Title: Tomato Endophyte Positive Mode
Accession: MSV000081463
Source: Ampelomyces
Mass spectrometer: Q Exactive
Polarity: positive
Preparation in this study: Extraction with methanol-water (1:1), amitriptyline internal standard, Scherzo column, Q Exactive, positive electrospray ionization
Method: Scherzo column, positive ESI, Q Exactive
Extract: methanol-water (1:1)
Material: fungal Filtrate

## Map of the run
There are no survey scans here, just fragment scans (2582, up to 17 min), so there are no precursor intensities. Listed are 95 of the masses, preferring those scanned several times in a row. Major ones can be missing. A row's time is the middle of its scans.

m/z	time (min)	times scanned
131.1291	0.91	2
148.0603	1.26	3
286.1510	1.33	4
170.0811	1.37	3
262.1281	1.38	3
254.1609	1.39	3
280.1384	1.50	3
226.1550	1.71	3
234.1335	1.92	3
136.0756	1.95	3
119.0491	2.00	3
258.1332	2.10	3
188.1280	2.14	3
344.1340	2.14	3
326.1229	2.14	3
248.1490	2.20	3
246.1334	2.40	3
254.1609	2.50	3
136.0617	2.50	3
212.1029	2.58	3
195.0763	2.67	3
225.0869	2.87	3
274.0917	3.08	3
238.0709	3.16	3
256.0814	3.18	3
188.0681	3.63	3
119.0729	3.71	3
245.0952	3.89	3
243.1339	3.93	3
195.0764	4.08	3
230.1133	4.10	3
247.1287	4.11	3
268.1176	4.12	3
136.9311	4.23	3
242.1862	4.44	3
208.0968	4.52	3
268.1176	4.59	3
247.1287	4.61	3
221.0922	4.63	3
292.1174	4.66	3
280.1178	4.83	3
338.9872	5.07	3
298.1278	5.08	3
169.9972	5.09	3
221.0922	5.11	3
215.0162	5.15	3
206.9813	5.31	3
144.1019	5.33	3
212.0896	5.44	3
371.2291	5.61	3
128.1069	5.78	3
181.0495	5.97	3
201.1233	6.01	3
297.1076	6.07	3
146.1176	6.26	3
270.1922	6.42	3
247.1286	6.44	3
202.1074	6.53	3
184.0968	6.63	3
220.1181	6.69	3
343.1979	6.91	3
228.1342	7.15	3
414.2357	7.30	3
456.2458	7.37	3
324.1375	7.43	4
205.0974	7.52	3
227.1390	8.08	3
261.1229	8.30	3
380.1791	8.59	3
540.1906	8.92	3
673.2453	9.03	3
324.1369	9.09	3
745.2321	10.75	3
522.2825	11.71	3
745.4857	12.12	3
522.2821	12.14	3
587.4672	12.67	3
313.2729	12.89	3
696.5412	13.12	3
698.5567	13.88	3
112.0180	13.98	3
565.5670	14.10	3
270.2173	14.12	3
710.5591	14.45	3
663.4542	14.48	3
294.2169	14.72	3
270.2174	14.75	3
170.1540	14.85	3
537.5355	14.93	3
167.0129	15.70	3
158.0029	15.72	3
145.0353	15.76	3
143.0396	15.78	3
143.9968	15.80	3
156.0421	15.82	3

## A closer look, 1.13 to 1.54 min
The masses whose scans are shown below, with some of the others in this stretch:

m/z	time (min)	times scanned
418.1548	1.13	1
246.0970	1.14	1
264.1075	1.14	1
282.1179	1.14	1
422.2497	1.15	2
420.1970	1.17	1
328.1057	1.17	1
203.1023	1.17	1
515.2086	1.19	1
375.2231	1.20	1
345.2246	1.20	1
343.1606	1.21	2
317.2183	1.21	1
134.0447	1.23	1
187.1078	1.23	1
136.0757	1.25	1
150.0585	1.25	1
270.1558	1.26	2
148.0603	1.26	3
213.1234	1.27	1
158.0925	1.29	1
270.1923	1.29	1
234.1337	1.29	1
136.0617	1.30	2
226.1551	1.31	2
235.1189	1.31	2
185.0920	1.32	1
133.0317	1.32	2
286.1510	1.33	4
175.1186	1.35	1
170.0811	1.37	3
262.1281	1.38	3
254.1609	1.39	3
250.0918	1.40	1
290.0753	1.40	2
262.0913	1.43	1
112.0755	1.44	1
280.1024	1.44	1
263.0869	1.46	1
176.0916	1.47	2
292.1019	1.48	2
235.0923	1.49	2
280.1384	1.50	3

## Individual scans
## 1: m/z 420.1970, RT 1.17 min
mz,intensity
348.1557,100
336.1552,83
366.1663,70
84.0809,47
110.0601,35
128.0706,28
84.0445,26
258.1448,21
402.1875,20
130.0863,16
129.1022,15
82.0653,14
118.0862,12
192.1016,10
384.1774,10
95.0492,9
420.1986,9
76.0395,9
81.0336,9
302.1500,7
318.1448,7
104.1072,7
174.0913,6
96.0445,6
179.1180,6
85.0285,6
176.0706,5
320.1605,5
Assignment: Ion formula probably C17H30N3O9+.
Peak formulas, by exact mass:
76.0395 = C2H6NO2+
81.0336 = C5H5O+
82.0653 = C5H8N+
84.0445 = C4H6NO+
84.0809 = C5H10N+
85.0285 = C4H5O2+
95.0492 = C6H7O+
96.0445 = C5H6NO+
104.1072 = C5H14NO+
110.0601 = C6H8NO+
118.0862 = C5H12NO2+
128.0706 = C6H10NO2+
129.1022 = C6H13N2O+
130.0863 = C6H12NO2+
174.0913 = C11H12NO+
176.0706 = C10H10NO2+
179.1180 = C10H15N2O+
192.1016 = C11H14NO2+
258.1448 = C11H20N3O4+
302.1500 = C16H20N3O3+
318.1448 = C16H20N3O4+
320.1605 = C16H22N3O4+
336.1552 = C16H22N3O5+
348.1557 = C17H22N3O5+
366.1663 = C17H24N3O6+ (loss of 3 H2O)
384.1774 = C17H26N3O7+ (loss of 2 H2O)
402.1875 = C17H28N3O8+ (loss of H2O)
420.1986 = C17H30N3O9+ (precursor)
Structure candidates for C17H29N3O9 [M+H]+, most likely first:
O=C1CCC(C(=O)NC(CCCCNCC(=O)C(O)C(O)C(O)CO)C(=O)O)N1 (in silico): 0.15
none of these: 0.85

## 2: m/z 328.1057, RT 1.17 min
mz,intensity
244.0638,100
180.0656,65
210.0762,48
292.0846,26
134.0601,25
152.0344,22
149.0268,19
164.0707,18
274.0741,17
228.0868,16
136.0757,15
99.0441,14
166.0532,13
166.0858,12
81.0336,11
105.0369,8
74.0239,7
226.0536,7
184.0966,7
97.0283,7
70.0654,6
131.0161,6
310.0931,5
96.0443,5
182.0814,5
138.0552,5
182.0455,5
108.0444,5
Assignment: C11H22NO8S+; most likely C11H21NO8S as [M+H]+. No structure assigned. Likely class: Carboxylic acids and derivatives.
Peak formulas, by exact mass:
70.0654 = C4H8N+
74.0239 = C2H4NO2+
81.0336 = C5H5O+
96.0443 = C5H6NO+
97.0283 = C5H5O2+
99.0441 = C5H7O2+
105.0369 = C4H9OS+
108.0444 = C6H6NO+
131.0161 = C5H7O2S+
134.0601 = C8H8NO+
136.0757 = C8H10NO+
138.0552 = C7H8NO2+
149.0268 = C5H9O3S+
152.0344 = C7H6NO3+
164.0707 = C9H10NO2+
166.0532 = C5H12NO3S+
166.0858 = C9H12NO2+
180.0656 = C9H10NO3+
182.0455 = C8H8NO4+
182.0814 = C9H12NO3+
184.0966 = C9H14NO3+
210.0762 = C10H12NO4+
226.0536 = C10H12NO3S+
228.0868 = C10H14NO5+
244.0638 = C10H14NO4S+
274.0741 = C11H16NO5S+ (loss of 3 H2O)
292.0846 = C11H18NO6S+ (loss of 2 H2O)

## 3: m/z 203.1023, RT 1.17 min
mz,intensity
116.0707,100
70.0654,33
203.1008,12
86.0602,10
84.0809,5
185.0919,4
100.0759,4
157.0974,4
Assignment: Tentatively Ser-Pro, NC(CO)C(=O)N1CCCC1C(=O)O or a related isomer (C8H14N2O4, [M+H]+).
Peak formulas, by exact mass:
70.0654 = C4H8N+
84.0809 = C5H10N+
86.0602 = C4H8NO+
100.0759 = C5H10NO+
116.0707 = C5H10NO2+ (loss of C3H5NO2)
185.0919 = C8H13N2O3+ (loss of H2O)
203.1008 = C8H15N2O4+ (precursor)

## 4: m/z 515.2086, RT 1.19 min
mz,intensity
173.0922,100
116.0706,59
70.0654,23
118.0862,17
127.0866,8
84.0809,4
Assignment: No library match. Ranked ion formulas (unconfirmed): C19H35N2O14+, score 0.59. If right, neutral C19H34N2O14, [M+H]+. Under C19H35N2O14+: assigned product ions: 173.0922 C7H13N2O3+, 127.0866 C6H11N2O+, 118.0862 C5H12NO2+, 116.0706 C5H10NO2+, 70.0654 C4H8N+.

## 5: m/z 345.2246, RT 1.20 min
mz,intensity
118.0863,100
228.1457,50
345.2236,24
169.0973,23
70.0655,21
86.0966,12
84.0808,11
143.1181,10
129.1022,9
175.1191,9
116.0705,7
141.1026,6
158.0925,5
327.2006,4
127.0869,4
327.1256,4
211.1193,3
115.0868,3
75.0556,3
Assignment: C14H29N6O4+; most likely C14H28N6O4 as [M+H]+. No structure assigned. A better scan would help confirm this.
Peak formulas, by exact mass:
70.0655 = C4H8N+
84.0808 = C5H10N+
86.0966 = C5H12N+
116.0705 = C5H10NO2+
118.0863 = C5H12NO2+
127.0869 = C6H11N2O+
129.1022 = C6H13N2O+
141.1026 = C7H13N2O+
143.1181 = C7H15N2O+
158.0925 = C6H12N3O2+
169.0973 = C8H13N2O2+
175.1191 = C6H15N4O2+
228.1457 = C9H18N5O2+
345.2236 = C14H29N6O4+ (precursor)
Structure candidates for C14H28N6O4 [M+H]+, most likely first:
alanylvalylarginine, CC(N)C(=O)NC(C(=O)NC(CCCN=C(N)N)C(=O)O)C(C)C: 0.28
none of these: 0.72

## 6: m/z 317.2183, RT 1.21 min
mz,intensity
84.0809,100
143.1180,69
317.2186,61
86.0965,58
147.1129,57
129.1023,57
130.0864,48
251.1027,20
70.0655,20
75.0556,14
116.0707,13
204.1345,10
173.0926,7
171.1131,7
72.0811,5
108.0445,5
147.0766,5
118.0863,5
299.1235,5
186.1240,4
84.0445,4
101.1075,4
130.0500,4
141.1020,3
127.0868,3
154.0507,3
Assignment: C14H29N4O4+; most likely C14H28N4O4 as [M+H]+. No structure assigned.
Peak formulas, by exact mass:
70.0655 = C4H8N+
72.0811 = C4H10N+
75.0556 = C2H7N2O+
84.0445 = C4H6NO+
84.0809 = C5H10N+
86.0965 = C5H12N+
108.0445 = C6H6NO+
116.0707 = C5H10NO2+
118.0863 = C5H12NO2+
129.1023 = C6H13N2O+
130.0864 = C6H12NO2+
143.1180 = C7H15N2O+
147.0766 = C5H11N2O3+
147.1129 = C6H15N2O2+
171.1131 = C8H15N2O2+
173.0926 = C7H13N2O3+
186.1240 = C8H16N3O2+
204.1345 = C8H18N3O3+
317.2186 = C14H29N4O4+ (precursor)
Structure candidates for C14H28N4O4 [M+H]+, most likely first:
leucylglycyllysine, CC(C)CC(N)C(=O)NCC(=O)NC(CCCCN)C(=O)O: 0.09
isoleucylglycyllysine, CCC(C)C(N)C(=O)NCC(=O)NC(CCCCN)C(=O)O: 0.07
glycylisoleucyllysine, CCC(C)C(NC(=O)CN)C(=O)NC(CCCCN)C(=O)O: 0.04
none of these: 0.80

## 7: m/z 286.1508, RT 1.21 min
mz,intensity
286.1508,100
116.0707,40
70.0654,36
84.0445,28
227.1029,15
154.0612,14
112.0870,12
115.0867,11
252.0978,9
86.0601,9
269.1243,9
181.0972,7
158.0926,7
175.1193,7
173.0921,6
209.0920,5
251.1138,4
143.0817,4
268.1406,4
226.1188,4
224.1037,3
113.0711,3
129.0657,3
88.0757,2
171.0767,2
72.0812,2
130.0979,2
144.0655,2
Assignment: C11H20N5O4+; most likely C11H19N5O4 as [M+H]+. No structure assigned.
Peak formulas, by exact mass:
70.0654 = C4H8N+
72.0812 = C4H10N+
84.0445 = C4H6NO+
86.0601 = C4H8NO+
88.0757 = C4H10NO+
112.0870 = C5H10N3+
113.0711 = C5H9N2O+
115.0867 = C5H11N2O+
116.0707 = C5H10NO2+
129.0657 = C5H9N2O2+
130.0979 = C5H12N3O+
143.0817 = C6H11N2O2+
144.0655 = C6H10NO3+
154.0612 = C6H8N3O2+
158.0926 = C6H12N3O2+
171.0767 = C7H11N2O3+
173.0921 = C7H13N2O3+
175.1193 = C6H15N4O2+
181.0972 = C9H13N2O2+
209.0920 = C10H13N2O3+ (loss of CH7N3O)
224.1037 = C10H14N3O3+ (loss of CH6N2O)
226.1188 = C10H16N3O3+ (loss of CH4N2O)
227.1029 = C10H15N2O4+ (loss of CH5N3)
251.1138 = C11H15N4O3+ (loss of H2O + NH3)
268.1406 = C11H18N5O3+ (loss of H2O)
269.1243 = C11H17N4O4+ (loss of NH3)
286.1508 = C11H20N5O4+ (precursor)
Structure candidates for C11H19N5O4 [M+H]+, most likely first:
NC(N)=NCCCC(NC(=O)C1CCC(=O)N1)C(=O)O: 0.17
none of these: 0.83

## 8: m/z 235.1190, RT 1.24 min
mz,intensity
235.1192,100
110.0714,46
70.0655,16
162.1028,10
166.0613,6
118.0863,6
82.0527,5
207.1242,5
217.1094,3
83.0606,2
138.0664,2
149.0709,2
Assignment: Ion formula C11H15N4O2+; adduct and structure open.
Peak formulas, by exact mass:
70.0655 = C4H8N+
83.0606 = C4H7N2+
110.0714 = C5H8N3+
118.0863 = C5H12NO2+
138.0664 = C6H8N3O+ (loss of C5H7NO)
149.0709 = C8H9N2O+ (loss of C3H6N2O)
162.1028 = C9H12N3+ (loss of C2H3NO2)
166.0613 = C7H8N3O2+ (loss of C4H7N)
207.1242 = C10H15N4O+ (loss of CO)
235.1192 = C11H15N4O2+ (precursor)

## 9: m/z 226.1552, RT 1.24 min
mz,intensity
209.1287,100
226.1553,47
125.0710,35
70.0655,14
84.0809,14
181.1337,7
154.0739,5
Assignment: C11H20N3O2+; most likely C11H19N3O2 as [M+H]+. No structure assigned.
Peak formulas, by exact mass:
70.0655 = C4H8N+
84.0809 = C5H10N+
125.0710 = C6H9N2O+
181.1337 = C10H17N2O+ (loss of CH3NO)
209.1287 = C11H17N2O2+ (loss of NH3)
226.1553 = C11H20N3O2+ (precursor)

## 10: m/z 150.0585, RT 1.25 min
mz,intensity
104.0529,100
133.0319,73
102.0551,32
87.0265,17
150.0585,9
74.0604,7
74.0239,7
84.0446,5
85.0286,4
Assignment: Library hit: Methionine; C5H11NO2S; [M+H]+; CSCCC(N)C(=O)O.
Peak formulas, by exact mass:
74.0239 = C2H4NO2+ (loss of C3H8S)
74.0604 = C3H8NO+ (loss of C2H4OS)
84.0446 = C4H6NO+
85.0286 = C4H5O2+
87.0265 = C4H7S+ (loss of CH5NO2)
102.0551 = C4H8NO2+ (loss of CH4S)
104.0529 = C4H10NS+ (loss of CH2O2)
133.0319 = C5H9O2S+ (loss of NH3)
150.0585 = C5H12NO2S+ (precursor)

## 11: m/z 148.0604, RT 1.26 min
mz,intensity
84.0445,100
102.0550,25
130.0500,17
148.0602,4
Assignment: Ion formula C5H10NO4+; adduct and structure open.
Peak formulas, by exact mass:
84.0445 = C4H6NO+ (loss of CH2O2 + H2O)
102.0550 = C4H8NO2+ (loss of CH2O2)
130.0500 = C5H8NO3+ (loss of H2O)
148.0602 = C5H10NO4+ (precursor)

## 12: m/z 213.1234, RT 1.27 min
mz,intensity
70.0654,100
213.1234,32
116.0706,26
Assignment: [M+H]+ of C10H16N2O3; probably Pro-Pro, O=C(O)C1CCCN1C(=O)C1CCCN1 or a near isomer.
Peak formulas, by exact mass:
70.0654 = C4H8N+
116.0706 = C5H10NO2+ (loss of C5H7NO)
213.1234 = C10H17N2O3+ (precursor)

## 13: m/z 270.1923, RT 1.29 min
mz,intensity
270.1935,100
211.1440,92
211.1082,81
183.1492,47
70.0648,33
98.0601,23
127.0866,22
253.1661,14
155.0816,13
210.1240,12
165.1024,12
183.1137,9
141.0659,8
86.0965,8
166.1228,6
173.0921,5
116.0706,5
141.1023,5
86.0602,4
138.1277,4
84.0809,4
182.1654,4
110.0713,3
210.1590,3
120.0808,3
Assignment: Tentatively cyclo(L-Leu-Arg), CC(C)CC1NC(=O)C(CCCNC(=N)N)NC1=O or a related isomer (C12H23N5O2, [M+H]+).
Peak formulas, by exact mass:
70.0648 = C4H8N+
84.0809 = C5H10N+
86.0602 = C4H8NO+
86.0965 = C5H12N+
98.0601 = C5H8NO+
116.0706 = C5H10NO2+
127.0866 = C6H11N2O+
138.1277 = C9H16N+
141.0659 = C6H9N2O2+
141.1023 = C7H13N2O+
155.0816 = C7H11N2O2+
165.1024 = C9H13N2O+
166.1228 = C10H16NO+
183.1137 = C9H15N2O2+ (loss of C3H9N3)
183.1492 = C10H19N2O+ (loss of C2H5N3O)
210.1240 = C10H16N3O2+ (loss of C2H8N2)
211.1440 = C11H19N2O2+ (loss of CH5N3)
253.1661 = C12H21N4O2+ (loss of NH3)
270.1935 = C12H24N5O2+ (precursor)

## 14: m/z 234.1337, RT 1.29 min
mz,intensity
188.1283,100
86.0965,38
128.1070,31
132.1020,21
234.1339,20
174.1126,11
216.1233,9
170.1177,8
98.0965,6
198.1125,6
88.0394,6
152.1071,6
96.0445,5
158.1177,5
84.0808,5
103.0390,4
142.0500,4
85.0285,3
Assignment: C10H20NO5+; most likely C10H19NO5 as [M+H]+. No structure assigned.
Peak formulas, by exact mass:
84.0808 = C5H10N+
86.0965 = C5H12N+
88.0394 = C3H6NO2+
96.0445 = C5H6NO+
98.0965 = C6H12N+
128.1070 = C7H14NO+
132.1020 = C6H14NO2+
152.1071 = C9H14NO+
158.1177 = C8H16NO2+ (loss of C2H4O3)
170.1177 = C9H16NO2+ (loss of CH2O2 + H2O)
174.1126 = C8H16NO3+ (loss of C2H4O2)
188.1283 = C9H18NO3+ (loss of CH2O2)
198.1125 = C10H16NO3+ (loss of 2 H2O)
216.1233 = C10H18NO4+ (loss of H2O)
234.1339 = C10H20NO5+ (precursor)
Structure candidates for C10H19NO5 [M+H]+, most likely first:
CC(C)CC(NCC(O)CC(=O)O)C(=O)O (in silico): 0.16
CC(C)CC(NCCC(O)C(=O)O)C(=O)O: 0.11
none of these: 0.73

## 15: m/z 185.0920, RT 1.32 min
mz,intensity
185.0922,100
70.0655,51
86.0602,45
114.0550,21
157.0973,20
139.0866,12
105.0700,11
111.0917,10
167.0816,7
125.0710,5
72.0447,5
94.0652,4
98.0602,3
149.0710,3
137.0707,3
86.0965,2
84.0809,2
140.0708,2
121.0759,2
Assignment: Ion formula C8H13N2O3+; adduct and structure open.
Peak formulas, by exact mass:
70.0655 = C4H8N+
72.0447 = C3H6NO+
84.0809 = C5H10N+
86.0602 = C4H8NO+ (loss of C4H5NO2)
86.0965 = C5H12N+ (loss of C3HNO3)
94.0652 = C6H8N+ (loss of C2H5NO3)
98.0602 = C5H8NO+ (loss of C3H5NO2)
111.0917 = C6H11N2+ (loss of C2H2O3)
114.0550 = C5H8NO2+ (loss of C3H5NO)
125.0710 = C6H9N2O+ (loss of C2H4O2)
137.0707 = C7H9N2O+ (loss of CH4O2)
139.0866 = C7H11N2O+ (loss of CH2O2)
149.0710 = C8H9N2O+ (loss of 2 H2O)
157.0973 = C7H13N2O2+ (loss of CO)
167.0816 = C8H11N2O2+ (loss of H2O)
185.0922 = C8H13N2O3+ (precursor)
Structure candidates for C8H12N2O3 [M+H]+, most likely first:
S,R,R-cyclo(Ala, OHPro), CC1N=C(O)C2CC(O)CN2C1=O: 0.12
O=C1NC(CO)C(=O)N2CCCC12: 0.04
none of these: 0.84

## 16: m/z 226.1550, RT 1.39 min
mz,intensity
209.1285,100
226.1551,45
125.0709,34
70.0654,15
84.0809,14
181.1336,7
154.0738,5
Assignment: C11H20N3O2+; most likely C11H19N3O2 as [M+H]+. No structure assigned.
Peak formulas, by exact mass:
70.0654 = C4H8N+
84.0809 = C5H10N+
125.0709 = C6H9N2O+
181.1336 = C10H17N2O+ (loss of CH3NO)
209.1285 = C11H17N2O2+ (loss of NH3)
226.1551 = C11H20N3O2+ (precursor)

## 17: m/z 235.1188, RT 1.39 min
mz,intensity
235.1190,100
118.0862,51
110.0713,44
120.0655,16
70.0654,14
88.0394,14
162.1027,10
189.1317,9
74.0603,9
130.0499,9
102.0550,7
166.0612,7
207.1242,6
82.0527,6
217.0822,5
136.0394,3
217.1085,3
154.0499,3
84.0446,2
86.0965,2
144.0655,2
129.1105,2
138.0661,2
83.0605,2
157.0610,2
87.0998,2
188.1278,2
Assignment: [M+H]+ of C11H14N4O2, probably Cyclo(his-pro), O=C1C(Cc2cnc[nH]2)N=C(O)C2CCCN12.
Peak formulas, by exact mass:
70.0654 = C4H8N+ pyrrolinium (proline/pyrrolidine immonium)
74.0603 = C3H8NO+
84.0446 = C4H6NO+
86.0965 = C5H12N+
88.0394 = C3H6NO2+
102.0550 = C4H8NO2+
110.0713 = C5H8N3+ histidine immonium
118.0862 = C5H12NO2+
136.0394 = C7H6NO2+ (loss of C4H9N3)
138.0661 = C6H8N3O+ (loss of C5H7NO)
162.1027 = C9H12N3+ (loss of C2H3NO2)
166.0612 = C7H8N3O2+ (loss of C4H7N)
207.1242 = C10H15N4O+ (loss of CO)
217.1085 = C11H13N4O+ (loss of H2O)
235.1190 = C11H15N4O2+ (precursor)
Structure candidates for C11H14N4O2 [M+H]+, most likely first:
Cyclo(his-pro), O=C1C(Cc2cnc[nH]2)N=C(O)C2CCCN12: 0.71
none of these: 0.29

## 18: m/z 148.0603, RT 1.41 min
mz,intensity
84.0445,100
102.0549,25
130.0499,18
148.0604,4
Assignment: Best structure, with high confidence: glutamic acid, NC(CCC(=O)O)C(=O)O (C5H9NO4, [M+H]+).
Peak formulas, by exact mass:
84.0445 = C4H6NO+ (loss of CH2O2 + H2O)
102.0549 = C4H8NO2+ (loss of CH2O2)
130.0499 = C5H8NO3+ (loss of H2O)
148.0604 = C5H10NO4+ (precursor)
Structure candidates for C5H9NO4 [M+H]+, most likely first:
glutamic acid, NC(CCC(=O)O)C(=O)O: 0.94
none of these: 0.06

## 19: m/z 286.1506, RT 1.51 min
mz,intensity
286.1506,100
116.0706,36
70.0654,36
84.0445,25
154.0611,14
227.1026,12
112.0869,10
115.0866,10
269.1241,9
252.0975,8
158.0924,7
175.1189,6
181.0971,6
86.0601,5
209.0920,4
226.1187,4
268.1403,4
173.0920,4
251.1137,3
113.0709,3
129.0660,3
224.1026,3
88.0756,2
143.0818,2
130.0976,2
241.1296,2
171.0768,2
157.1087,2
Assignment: C11H20N5O4+; most likely C11H19N5O4 as [M+H]+. No structure assigned. Likely class: Carboxylic acids and derivatives.
Peak formulas, by exact mass:
70.0654 = C4H8N+
84.0445 = C4H6NO+
86.0601 = C4H8NO+
88.0756 = C4H10NO+
112.0869 = C5H10N3+
113.0709 = C5H9N2O+
115.0866 = C5H11N2O+
116.0706 = C5H10NO2+
129.0660 = C5H9N2O2+
130.0976 = C5H12N3O+
143.0818 = C6H11N2O2+
154.0611 = C6H8N3O2+
157.1087 = C6H13N4O+
158.0924 = C6H12N3O2+
171.0768 = C7H11N2O3+
173.0920 = C7H13N2O3+
175.1189 = C6H15N4O2+
181.0971 = C9H13N2O2+
209.0920 = C10H13N2O3+ (loss of CH7N3O)
224.1026 = C10H14N3O3+ (loss of CH6N2O)
226.1187 = C10H16N3O3+ (loss of CH4N2O)
227.1026 = C10H15N2O4+ (loss of CH5N3)
241.1296 = C10H17N4O3+ (loss of CH3NO)
251.1137 = C11H15N4O3+ (loss of H2O + NH3)
268.1403 = C11H18N5O3+ (loss of H2O)
269.1241 = C11H17N4O4+ (loss of NH3)
286.1506 = C11H20N5O4+ (precursor)
Structure candidates for C11H19N5O4 [M+H]+, most likely first:
NC(N)=NCCCC(NC(=O)C1CCC(=O)N1)C(=O)O: 0.17
none of these: 0.83

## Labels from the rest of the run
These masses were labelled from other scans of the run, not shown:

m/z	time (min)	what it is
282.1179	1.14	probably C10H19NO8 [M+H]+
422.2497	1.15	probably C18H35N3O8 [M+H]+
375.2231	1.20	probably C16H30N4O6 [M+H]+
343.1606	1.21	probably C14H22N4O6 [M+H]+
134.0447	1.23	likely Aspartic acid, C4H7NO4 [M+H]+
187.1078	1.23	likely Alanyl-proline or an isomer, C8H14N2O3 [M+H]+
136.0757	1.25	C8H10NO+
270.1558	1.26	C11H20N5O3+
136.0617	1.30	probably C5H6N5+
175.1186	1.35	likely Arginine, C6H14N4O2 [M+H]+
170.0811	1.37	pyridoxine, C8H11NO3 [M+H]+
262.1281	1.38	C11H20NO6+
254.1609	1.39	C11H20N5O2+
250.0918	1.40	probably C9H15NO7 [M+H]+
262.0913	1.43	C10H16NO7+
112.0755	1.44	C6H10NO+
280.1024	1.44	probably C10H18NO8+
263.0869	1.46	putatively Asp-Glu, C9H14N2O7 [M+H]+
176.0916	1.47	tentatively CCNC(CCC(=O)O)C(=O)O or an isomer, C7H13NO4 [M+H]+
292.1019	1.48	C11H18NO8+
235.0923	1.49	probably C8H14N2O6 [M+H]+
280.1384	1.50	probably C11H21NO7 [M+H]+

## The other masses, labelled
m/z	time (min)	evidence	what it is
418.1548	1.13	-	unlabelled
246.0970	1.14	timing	probably [M+H-2H2O]+ of the molecule that gives 282.1179 (C10H19NO8)
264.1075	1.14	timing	probably [M+H-H2O]+ of the molecule that gives 282.1179 (C10H19NO8)
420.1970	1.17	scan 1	tentatively C17H30N3O9+
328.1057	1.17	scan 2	probably C11H21NO8S [M+H]+
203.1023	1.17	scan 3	tentatively Ser-Pro or an isomer, C8H14N2O4 [M+H]+
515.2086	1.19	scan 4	unlabelled
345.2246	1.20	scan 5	probably C14H28N6O4 [M+H]+
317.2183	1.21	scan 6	probably C14H28N4O4 [M+H]+
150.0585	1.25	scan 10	putatively Methionine, C5H11NO2S [M+H]+
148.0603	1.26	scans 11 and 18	glutamic acid, C5H9NO4 [M+H]+
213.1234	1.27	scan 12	likely Pro-Pro or an isomer, C10H16N2O3 [M+H]+
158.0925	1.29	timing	probably [M+H-NH3]+ of the molecule that gives 175.1186 (likely Arginine)
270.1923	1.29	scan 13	tentatively cyclo(L-Leu-Arg) or an isomer, C12H23N5O2 [M+H]+
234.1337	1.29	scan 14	probably C10H19NO5 [M+H]+
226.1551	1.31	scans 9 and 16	probably C11H19N3O2 [M+H]+
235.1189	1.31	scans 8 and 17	likely Cyclo(his-pro), C11H14N4O2 [M+H]+
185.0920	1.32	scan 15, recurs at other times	C8H13N2O3+ (perhaps background, or a peak's tail)
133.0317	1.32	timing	probably [M+H-NH3]+ of the molecule that gives 150.0585 (putatively Methionine)
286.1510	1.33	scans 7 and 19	probably C11H19N5O4 [M+H]+
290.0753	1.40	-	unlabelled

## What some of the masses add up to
- At 1.14 min, 3 masses probably come from one molecule, C10H19NO8: 282.1179 [M+H]+, 264.1075 [M+H-H2O]+ and 246.0970 [M+H-2H2O]+.
- At 1.25 min, 2 masses probably come from one molecule, putatively Methionine (C5H11NO2S): 150.0585 [M+H]+ and 133.0317 [M+H-NH3]+.
- At 1.35 min, 2 masses probably come from one molecule, likely Arginine (C6H14N4O2): 175.1186 [M+H]+ and 158.0925 [M+H-NH3]+.